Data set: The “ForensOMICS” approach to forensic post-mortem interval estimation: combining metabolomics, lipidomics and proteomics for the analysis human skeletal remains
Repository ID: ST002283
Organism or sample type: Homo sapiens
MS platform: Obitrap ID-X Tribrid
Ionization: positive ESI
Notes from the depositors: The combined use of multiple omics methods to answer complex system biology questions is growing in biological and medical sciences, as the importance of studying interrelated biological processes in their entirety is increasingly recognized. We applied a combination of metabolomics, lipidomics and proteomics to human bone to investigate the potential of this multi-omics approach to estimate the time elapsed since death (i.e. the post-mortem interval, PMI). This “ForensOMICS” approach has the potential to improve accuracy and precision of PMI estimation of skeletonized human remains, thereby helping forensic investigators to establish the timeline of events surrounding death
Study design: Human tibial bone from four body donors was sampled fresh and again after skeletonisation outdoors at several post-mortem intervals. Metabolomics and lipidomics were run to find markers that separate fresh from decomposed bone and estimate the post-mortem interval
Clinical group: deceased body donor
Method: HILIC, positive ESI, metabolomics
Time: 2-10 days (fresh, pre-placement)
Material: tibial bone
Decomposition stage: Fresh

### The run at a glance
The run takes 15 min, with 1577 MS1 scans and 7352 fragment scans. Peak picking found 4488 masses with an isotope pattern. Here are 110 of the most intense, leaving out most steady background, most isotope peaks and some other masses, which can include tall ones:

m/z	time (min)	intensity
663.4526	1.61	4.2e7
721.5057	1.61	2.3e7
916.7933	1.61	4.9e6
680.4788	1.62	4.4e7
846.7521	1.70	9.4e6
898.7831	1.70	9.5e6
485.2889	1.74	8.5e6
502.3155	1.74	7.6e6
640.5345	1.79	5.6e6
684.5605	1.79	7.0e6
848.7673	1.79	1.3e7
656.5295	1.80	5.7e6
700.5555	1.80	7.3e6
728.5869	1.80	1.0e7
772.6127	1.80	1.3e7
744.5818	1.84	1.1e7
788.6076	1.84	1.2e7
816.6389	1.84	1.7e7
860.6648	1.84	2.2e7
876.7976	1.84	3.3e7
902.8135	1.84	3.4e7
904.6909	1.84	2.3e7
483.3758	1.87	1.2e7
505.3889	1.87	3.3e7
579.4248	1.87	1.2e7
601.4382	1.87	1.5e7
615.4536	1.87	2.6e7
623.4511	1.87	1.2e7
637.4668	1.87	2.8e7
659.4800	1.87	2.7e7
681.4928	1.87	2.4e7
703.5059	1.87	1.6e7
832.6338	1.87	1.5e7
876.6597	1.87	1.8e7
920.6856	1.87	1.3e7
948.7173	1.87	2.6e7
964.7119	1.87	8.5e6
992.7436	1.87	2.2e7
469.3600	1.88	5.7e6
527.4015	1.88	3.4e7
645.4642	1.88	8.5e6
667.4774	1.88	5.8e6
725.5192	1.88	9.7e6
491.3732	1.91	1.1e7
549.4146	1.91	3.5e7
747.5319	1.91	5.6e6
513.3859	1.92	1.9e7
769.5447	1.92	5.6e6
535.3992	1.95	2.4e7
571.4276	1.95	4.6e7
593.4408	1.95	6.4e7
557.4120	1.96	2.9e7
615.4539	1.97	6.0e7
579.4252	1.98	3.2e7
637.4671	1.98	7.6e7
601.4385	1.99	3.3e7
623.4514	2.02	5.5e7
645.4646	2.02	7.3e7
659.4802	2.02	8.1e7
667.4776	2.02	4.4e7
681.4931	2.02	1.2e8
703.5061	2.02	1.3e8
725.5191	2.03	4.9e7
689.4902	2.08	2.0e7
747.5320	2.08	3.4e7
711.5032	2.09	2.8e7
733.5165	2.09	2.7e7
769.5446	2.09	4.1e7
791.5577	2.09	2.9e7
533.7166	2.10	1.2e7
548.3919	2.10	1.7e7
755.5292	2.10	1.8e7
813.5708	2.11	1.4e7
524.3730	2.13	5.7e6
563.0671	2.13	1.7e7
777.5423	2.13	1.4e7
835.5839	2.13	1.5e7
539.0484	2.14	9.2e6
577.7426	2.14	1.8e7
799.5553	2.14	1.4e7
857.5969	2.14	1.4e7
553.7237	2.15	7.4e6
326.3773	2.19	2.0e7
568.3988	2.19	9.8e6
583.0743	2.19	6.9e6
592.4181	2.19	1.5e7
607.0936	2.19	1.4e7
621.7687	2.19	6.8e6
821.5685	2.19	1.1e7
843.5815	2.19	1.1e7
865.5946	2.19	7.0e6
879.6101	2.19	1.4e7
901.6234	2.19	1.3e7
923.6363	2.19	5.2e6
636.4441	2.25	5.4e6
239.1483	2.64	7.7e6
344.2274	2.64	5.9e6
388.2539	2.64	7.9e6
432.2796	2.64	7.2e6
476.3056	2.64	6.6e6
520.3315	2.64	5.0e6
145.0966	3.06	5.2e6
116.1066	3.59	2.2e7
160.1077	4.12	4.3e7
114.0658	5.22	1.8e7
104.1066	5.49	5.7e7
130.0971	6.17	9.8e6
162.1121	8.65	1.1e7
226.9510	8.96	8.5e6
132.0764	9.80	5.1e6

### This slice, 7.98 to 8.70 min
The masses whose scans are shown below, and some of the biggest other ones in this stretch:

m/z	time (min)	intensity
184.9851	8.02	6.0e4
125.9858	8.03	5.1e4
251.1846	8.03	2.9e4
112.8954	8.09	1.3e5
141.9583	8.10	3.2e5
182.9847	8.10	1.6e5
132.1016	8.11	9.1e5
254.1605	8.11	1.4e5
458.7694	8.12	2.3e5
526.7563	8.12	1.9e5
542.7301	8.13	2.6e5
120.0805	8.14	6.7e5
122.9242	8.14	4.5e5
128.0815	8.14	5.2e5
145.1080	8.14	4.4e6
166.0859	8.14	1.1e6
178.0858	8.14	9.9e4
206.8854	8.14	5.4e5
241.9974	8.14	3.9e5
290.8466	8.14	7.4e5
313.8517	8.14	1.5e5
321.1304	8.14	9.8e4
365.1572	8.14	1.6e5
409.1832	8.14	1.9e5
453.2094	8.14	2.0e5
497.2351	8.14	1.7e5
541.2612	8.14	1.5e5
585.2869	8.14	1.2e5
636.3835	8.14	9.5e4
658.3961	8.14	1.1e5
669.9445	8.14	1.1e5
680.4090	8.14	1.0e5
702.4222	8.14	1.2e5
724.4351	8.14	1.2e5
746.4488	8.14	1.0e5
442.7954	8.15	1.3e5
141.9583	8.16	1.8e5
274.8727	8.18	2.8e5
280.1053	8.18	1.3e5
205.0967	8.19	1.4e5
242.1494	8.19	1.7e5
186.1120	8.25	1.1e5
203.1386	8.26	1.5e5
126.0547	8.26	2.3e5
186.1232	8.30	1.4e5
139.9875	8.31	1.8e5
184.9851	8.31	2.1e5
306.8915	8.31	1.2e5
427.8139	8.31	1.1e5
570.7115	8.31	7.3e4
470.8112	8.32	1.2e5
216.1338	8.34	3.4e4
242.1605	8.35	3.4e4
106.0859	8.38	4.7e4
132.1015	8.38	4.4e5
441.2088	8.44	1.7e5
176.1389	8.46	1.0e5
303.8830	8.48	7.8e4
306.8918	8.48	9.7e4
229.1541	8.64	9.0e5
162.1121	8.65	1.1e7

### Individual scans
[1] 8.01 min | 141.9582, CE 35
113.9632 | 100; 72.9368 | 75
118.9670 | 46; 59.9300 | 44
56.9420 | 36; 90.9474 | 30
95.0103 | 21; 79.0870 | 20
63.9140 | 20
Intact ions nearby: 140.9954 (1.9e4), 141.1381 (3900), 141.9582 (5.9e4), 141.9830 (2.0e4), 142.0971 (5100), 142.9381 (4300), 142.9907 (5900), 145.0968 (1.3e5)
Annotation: Likely inorganic or metal-containing ion.

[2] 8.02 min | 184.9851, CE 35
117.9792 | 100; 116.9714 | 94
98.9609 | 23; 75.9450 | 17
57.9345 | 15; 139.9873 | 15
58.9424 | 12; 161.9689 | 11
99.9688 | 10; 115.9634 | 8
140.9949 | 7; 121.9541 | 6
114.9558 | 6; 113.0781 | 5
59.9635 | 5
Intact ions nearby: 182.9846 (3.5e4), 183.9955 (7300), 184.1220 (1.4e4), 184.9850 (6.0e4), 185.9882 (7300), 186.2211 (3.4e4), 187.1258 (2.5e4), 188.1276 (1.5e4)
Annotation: Likely inorganic or metal-containing ion.

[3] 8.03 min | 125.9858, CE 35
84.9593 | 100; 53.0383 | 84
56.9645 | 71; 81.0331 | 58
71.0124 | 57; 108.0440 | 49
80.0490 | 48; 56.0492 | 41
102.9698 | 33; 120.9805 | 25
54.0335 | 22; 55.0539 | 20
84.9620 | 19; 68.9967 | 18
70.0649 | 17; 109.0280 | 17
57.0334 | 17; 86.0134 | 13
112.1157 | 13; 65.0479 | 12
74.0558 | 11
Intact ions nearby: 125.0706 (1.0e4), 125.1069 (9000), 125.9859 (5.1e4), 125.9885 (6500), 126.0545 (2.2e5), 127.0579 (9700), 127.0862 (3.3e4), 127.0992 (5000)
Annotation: No formula scored well. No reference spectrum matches. The spectrum may be mixed.

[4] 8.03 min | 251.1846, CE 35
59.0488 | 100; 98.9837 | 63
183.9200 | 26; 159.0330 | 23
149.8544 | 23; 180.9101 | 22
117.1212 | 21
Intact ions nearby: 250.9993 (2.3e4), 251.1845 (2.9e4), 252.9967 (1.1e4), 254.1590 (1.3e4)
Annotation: Best ion formula, uncertain: C12H27O5+. A better scan would help confirm this. Much of the strong signal is not assigned to this ion.

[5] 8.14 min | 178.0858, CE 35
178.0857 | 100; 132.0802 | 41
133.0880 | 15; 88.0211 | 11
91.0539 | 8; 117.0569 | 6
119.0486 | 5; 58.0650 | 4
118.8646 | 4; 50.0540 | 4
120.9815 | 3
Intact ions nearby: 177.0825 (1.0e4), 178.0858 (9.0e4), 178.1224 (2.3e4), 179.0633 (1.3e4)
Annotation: Assigned ions: 132.0802 C9H10N+, 119.0486 C8H7O+, 91.0539 C7H7+. Likely formula C10H11NO2 ([M+H]+, ion C10H12NO2+).
Possible structures for C10H11NO2 [M+H]+ (probability):
1,2,3,4-Tetrahydroisoquinoline-3-carboxylic acid, O=C(O)C1Cc2ccccc2CN1: 0.11
O=C(O)C1NCCc2ccccc21: 0.03
none of these: 0.86

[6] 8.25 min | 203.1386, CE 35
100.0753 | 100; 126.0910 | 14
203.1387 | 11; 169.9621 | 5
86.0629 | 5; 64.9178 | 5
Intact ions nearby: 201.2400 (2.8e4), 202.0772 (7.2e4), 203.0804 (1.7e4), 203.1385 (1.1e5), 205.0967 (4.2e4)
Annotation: Assigned ions: 126.0910 C7H12NO+, 100.0753 C5H10NO+. Likely formula C9H18N2O3 ([M+H]+, ion C9H19N2O3+).
Possible structures for C9H18N2O3 [M+H]+ (probability):
N-Acetylisoputreanine, CC(=O)NCCCNCCCC(=O)O: 0.27
none of these: 0.73

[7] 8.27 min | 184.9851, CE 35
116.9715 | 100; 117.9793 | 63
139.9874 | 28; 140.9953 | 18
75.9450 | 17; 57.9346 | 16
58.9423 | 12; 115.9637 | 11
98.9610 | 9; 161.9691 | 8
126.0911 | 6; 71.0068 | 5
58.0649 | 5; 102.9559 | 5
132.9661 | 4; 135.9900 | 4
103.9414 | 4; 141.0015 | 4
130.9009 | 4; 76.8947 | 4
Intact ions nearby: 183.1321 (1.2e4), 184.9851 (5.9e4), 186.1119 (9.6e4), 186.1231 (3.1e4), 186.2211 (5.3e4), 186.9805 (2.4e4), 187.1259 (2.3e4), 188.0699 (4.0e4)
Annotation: Likely inorganic or metal-containing ion.

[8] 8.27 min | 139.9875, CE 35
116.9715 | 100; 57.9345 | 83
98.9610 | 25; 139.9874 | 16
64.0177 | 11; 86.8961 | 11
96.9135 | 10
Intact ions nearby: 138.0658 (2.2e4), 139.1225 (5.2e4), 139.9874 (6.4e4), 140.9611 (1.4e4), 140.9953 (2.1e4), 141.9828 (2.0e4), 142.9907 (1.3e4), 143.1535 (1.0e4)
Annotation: Likely inorganic or metal-containing ion.

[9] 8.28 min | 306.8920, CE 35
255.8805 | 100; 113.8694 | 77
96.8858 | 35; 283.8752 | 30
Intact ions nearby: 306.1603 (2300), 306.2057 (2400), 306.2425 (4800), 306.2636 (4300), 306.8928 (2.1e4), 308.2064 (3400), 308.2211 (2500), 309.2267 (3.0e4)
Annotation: Likely inorganic or metal-containing ion.

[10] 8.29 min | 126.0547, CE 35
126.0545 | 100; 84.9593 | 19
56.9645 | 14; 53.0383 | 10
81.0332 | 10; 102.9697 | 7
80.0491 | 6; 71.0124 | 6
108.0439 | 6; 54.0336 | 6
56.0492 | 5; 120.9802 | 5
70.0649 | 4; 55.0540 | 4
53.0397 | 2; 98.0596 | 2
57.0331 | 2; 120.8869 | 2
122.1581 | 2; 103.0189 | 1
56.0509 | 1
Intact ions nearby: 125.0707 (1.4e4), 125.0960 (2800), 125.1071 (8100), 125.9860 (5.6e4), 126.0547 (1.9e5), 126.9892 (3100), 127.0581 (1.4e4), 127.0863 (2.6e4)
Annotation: Losses from the precursor: H2O to 108.0439, CH3NO to 81.0332, CH2O2 to 80.0491. Assigned ions: 81.0332 C5H5O+, 80.0491 C5H6N+, 71.0124 C3H3O2+, 53.0383 C4H5+. Likely formula C6H7NO2 ([M+H]+, ion C6H8NO2+).
Possible structures for C6H7NO2 [M+H]+ (probability):
7-methyl-4H-1,4-oxazepin-5-one, CC1=CC(=O)NC=CO1: 0.09
2-methyl-4H-1,4-oxazepin-5-one, CC1=CNC(=O)C=CO1: 0.06
Cc1occc(=O)c1N (in silico): 0.04
2-methyl-1,4-oxazepin-6-ol, CC1=CN=CC(O)=CO1: 0.03
Cc1c(N)occc1=O (in silico): 0.03
none of these: 0.75

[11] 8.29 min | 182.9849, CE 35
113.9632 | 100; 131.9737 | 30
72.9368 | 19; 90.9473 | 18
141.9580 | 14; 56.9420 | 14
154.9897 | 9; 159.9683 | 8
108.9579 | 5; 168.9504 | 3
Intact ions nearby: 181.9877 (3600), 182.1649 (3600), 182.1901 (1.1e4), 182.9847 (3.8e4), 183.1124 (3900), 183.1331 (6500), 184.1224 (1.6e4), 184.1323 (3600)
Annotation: Likely inorganic or metal-containing ion.

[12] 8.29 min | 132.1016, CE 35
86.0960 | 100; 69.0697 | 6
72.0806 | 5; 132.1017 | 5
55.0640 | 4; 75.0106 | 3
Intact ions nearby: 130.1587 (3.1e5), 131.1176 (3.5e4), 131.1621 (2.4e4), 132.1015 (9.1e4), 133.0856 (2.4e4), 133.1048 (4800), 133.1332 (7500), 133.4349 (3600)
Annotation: Losses from the precursor: CH2O2 to 86.0960. Fragments: 86.0960 C5H12N+, 72.0806 C4H10N+, 69.0697 C5H9+. [M+H]+ of C6H13NO2; a weak lead is Leucine, CC(C)CC(N)C(=O)O or something close to it.

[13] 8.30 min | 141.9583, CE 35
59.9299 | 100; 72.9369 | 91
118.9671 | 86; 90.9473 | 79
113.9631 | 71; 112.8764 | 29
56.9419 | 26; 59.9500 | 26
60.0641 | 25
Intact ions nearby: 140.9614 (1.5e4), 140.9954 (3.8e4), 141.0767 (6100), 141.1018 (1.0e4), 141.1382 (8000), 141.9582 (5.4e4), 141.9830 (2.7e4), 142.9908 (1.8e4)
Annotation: Likely inorganic or metal-containing ion.

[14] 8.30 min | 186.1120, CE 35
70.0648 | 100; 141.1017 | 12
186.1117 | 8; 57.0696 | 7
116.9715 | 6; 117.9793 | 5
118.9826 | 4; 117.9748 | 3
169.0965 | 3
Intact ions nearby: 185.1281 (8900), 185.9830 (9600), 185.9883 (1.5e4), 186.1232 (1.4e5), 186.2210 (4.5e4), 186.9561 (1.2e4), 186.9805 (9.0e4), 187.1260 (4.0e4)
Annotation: Likely formula C9H15NO3 ([M+H]+, ion C9H16NO3+). A better scan would help confirm this. The spectrum may be mixed.
Possible structures for C9H15NO3 [M+H]+ (probability):
Ecgonine, CN1C2CCC1C(C(=O)O)C(O)C2: 0.20
none of these: 0.80

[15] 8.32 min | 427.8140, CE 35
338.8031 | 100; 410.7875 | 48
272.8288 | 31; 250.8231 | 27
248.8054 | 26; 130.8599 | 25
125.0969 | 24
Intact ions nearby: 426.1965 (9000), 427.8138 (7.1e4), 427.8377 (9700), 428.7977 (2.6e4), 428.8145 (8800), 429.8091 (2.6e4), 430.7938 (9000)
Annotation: Likely inorganic or metal-containing ion.

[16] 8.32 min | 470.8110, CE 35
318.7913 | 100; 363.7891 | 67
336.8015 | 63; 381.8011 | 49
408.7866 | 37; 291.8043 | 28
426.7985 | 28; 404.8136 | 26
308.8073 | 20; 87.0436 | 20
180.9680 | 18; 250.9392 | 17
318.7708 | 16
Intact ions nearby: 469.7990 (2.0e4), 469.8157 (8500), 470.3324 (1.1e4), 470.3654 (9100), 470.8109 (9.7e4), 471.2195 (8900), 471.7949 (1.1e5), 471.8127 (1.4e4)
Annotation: Likely inorganic or metal-containing ion.

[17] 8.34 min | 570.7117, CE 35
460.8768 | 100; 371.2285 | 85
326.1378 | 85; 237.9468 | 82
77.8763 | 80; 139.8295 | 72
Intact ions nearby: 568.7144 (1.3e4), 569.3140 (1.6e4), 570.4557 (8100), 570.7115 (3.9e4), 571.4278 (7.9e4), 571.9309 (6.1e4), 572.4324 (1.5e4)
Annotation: Likely inorganic or metal-containing ion.

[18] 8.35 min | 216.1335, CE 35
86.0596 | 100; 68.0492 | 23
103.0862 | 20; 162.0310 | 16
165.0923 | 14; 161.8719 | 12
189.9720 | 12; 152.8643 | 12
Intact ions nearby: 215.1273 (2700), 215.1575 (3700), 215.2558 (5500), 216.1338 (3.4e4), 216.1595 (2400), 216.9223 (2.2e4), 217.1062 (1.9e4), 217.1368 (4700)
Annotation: Fragments: 103.0862 C4H11N2O+, 86.0596 C4H8NO+, 68.0492 C4H6N+. Likely formula C9H17N3O3 ([M+H]+, ion C9H18N3O3+). Class: Carboxylic acids and derivatives.
Possible structures for C9H17N3O3 [M+H]+ (probability):
CCNC(=O)CNC(=O)C1CC(O)CN1: 0.43
CN(C)C(=O)CNC(=O)C1CC(O)CN1: 0.36
none of these: 0.21

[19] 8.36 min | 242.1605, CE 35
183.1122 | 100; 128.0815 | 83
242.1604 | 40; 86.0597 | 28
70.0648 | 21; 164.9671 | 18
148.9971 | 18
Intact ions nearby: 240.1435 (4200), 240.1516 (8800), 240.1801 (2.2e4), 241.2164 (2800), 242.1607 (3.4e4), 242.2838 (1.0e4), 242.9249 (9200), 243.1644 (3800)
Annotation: Likely formula C10H19N5O2 ([M+H]+, ion C10H20N5O2+).
Possible structures for C10H19N5O2 [M+H]+ (probability):
NC(=O)C1CCCN1C(=O)CCCN=C(N)N (in silico): 0.15
NC(N)=NCCCC(=O)NC(=O)C1CCCN1 (in silico): 0.04
NC(N)=NCCCC(=O)NC1CCCNC1=O (in silico): 0.03
none of these: 0.78

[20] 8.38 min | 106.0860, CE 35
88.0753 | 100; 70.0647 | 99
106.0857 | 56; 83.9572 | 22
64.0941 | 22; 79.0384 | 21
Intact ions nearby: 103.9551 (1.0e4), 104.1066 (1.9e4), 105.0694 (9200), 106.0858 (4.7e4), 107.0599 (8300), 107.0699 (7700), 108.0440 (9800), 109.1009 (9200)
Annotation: Peaks explained: 88.0753 C4H10NO+, 70.0647 C4H8N+. Likely formula C4H11NO2 ([M+H]+, ion C4H12NO2+).
Possible structures for C4H11NO2 [M+H]+ (probability):
Diethanolamine, OCCNCCO: 0.47
1-[hydroxy(methyl)amino]propan-2-ol, CC(O)CN(C)O: 0.04
none of these: 0.49

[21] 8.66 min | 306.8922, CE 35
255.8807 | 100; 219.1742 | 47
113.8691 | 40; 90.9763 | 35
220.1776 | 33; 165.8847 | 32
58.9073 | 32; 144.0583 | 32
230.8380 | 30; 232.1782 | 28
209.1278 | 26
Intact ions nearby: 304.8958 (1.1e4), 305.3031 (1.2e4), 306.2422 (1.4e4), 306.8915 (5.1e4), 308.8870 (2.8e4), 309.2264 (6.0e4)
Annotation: Likely inorganic or metal-containing ion.

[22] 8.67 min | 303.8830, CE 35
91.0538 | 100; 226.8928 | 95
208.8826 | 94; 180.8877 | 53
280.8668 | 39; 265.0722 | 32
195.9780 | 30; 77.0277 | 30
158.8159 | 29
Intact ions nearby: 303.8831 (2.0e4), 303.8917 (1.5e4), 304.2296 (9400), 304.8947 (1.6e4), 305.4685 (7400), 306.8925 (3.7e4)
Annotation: Likely inorganic or metal-containing ion. The spectrum may be mixed.

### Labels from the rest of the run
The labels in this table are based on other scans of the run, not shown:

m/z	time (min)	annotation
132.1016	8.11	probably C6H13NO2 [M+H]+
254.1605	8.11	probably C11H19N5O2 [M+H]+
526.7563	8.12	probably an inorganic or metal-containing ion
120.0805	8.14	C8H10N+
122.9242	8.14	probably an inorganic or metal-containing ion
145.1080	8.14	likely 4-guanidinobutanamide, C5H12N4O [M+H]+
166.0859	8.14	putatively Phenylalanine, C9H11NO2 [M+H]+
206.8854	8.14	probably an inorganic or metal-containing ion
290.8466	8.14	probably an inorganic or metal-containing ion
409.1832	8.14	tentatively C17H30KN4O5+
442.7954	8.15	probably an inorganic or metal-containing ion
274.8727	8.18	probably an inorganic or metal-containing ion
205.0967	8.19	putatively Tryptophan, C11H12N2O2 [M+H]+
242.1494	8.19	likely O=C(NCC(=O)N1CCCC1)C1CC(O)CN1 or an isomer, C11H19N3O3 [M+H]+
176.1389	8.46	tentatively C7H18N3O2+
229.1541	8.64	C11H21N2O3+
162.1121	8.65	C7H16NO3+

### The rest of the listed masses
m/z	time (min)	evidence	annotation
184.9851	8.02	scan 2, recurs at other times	probably an inorganic or metal-containing ion (perhaps background, or a peak's tail)
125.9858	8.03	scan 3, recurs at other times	unassigned (perhaps background, or a peak's tail)
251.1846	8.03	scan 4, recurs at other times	tentatively C12H27O5+ (the spectrum may be mixed) (perhaps background, or a peak's tail)
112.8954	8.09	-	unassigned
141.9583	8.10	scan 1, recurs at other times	probably an inorganic or metal-containing ion (perhaps background, or a peak's tail)
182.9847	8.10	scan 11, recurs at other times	probably an inorganic or metal-containing ion (perhaps background, or a peak's tail)
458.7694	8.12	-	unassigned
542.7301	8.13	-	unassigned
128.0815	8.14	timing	probably [M+H-NH3]+ of the molecule that gives 145.1080 (likely 4-guanidinobutanamide)
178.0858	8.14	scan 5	probably C10H11NO2 [M+H]+
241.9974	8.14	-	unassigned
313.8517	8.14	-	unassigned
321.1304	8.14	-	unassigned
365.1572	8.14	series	probably a PEG-type polymer or detergent, one of a series 44.026 Da apart in neutral mass
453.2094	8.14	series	probably a PEG-type polymer or detergent, one of a series 44.026 Da apart in neutral mass
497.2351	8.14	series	probably a PEG-type polymer or detergent, one of a series 44.026 Da apart in neutral mass
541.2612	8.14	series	probably a PEG-type polymer or detergent, one of a series 44.026 Da apart in neutral mass
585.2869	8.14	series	probably a PEG-type polymer or detergent, one of a series 44.026 Da apart in neutral mass
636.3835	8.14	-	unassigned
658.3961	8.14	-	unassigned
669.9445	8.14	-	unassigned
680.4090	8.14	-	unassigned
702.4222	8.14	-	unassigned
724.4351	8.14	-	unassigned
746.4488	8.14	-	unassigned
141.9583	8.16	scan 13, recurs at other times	probably an inorganic or metal-containing ion (perhaps background, or a peak's tail)
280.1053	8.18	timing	probably [M+K]+ of the molecule that gives 242.1494 (likely O=C(NCC(=O)N1CCCC1)C1CC(O)CN1 or an isomer)
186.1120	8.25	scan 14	probably C9H15NO3 [M+H]+ (the spectrum may be mixed)
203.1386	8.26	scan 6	probably C9H18N2O3 [M+H]+
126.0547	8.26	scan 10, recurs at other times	probably C6H7NO2 [M+H]+ (perhaps background, or a peak's tail)
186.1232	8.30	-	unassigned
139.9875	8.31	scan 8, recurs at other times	probably an inorganic or metal-containing ion (perhaps background, or a peak's tail)
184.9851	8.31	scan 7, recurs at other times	probably an inorganic or metal-containing ion (perhaps background, or a peak's tail)
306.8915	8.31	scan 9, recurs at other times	probably an inorganic or metal-containing ion (perhaps background, or a peak's tail)
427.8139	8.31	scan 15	probably an inorganic or metal-containing ion
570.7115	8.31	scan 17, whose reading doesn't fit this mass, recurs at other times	unassigned (perhaps background, or a peak's tail)
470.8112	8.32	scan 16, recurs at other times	probably an inorganic or metal-containing ion (perhaps background, or a peak's tail)
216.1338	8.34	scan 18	probably C9H17N3O3 [M+H]+
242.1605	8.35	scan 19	probably C10H19N5O2 [M+H]+
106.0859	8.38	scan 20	probably C4H11NO2 [M+H]+
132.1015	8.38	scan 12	tentatively Leucine or an isomer, C6H13NO2 [M+H]+
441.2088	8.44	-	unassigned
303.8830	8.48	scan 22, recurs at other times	probably an inorganic or metal-containing ion (perhaps background, or a peak's tail)
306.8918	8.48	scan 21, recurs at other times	probably an inorganic or metal-containing ion (perhaps background, or a peak's tail)

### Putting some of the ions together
- At 8.14 min, 2 masses probably come from one molecule, likely 4-guanidinobutanamide (C5H12N4O): 145.1080 [M+H]+ and 128.0815 [M+H-NH3]+.
- At 8.19 min, 2 masses probably come from one molecule, likely O=C(NCC(=O)N1CCCC1)C1CC(O)CN1 or an isomer (C11H19N3O3): 242.1494 [M+H]+ and 280.1053 [M+K]+.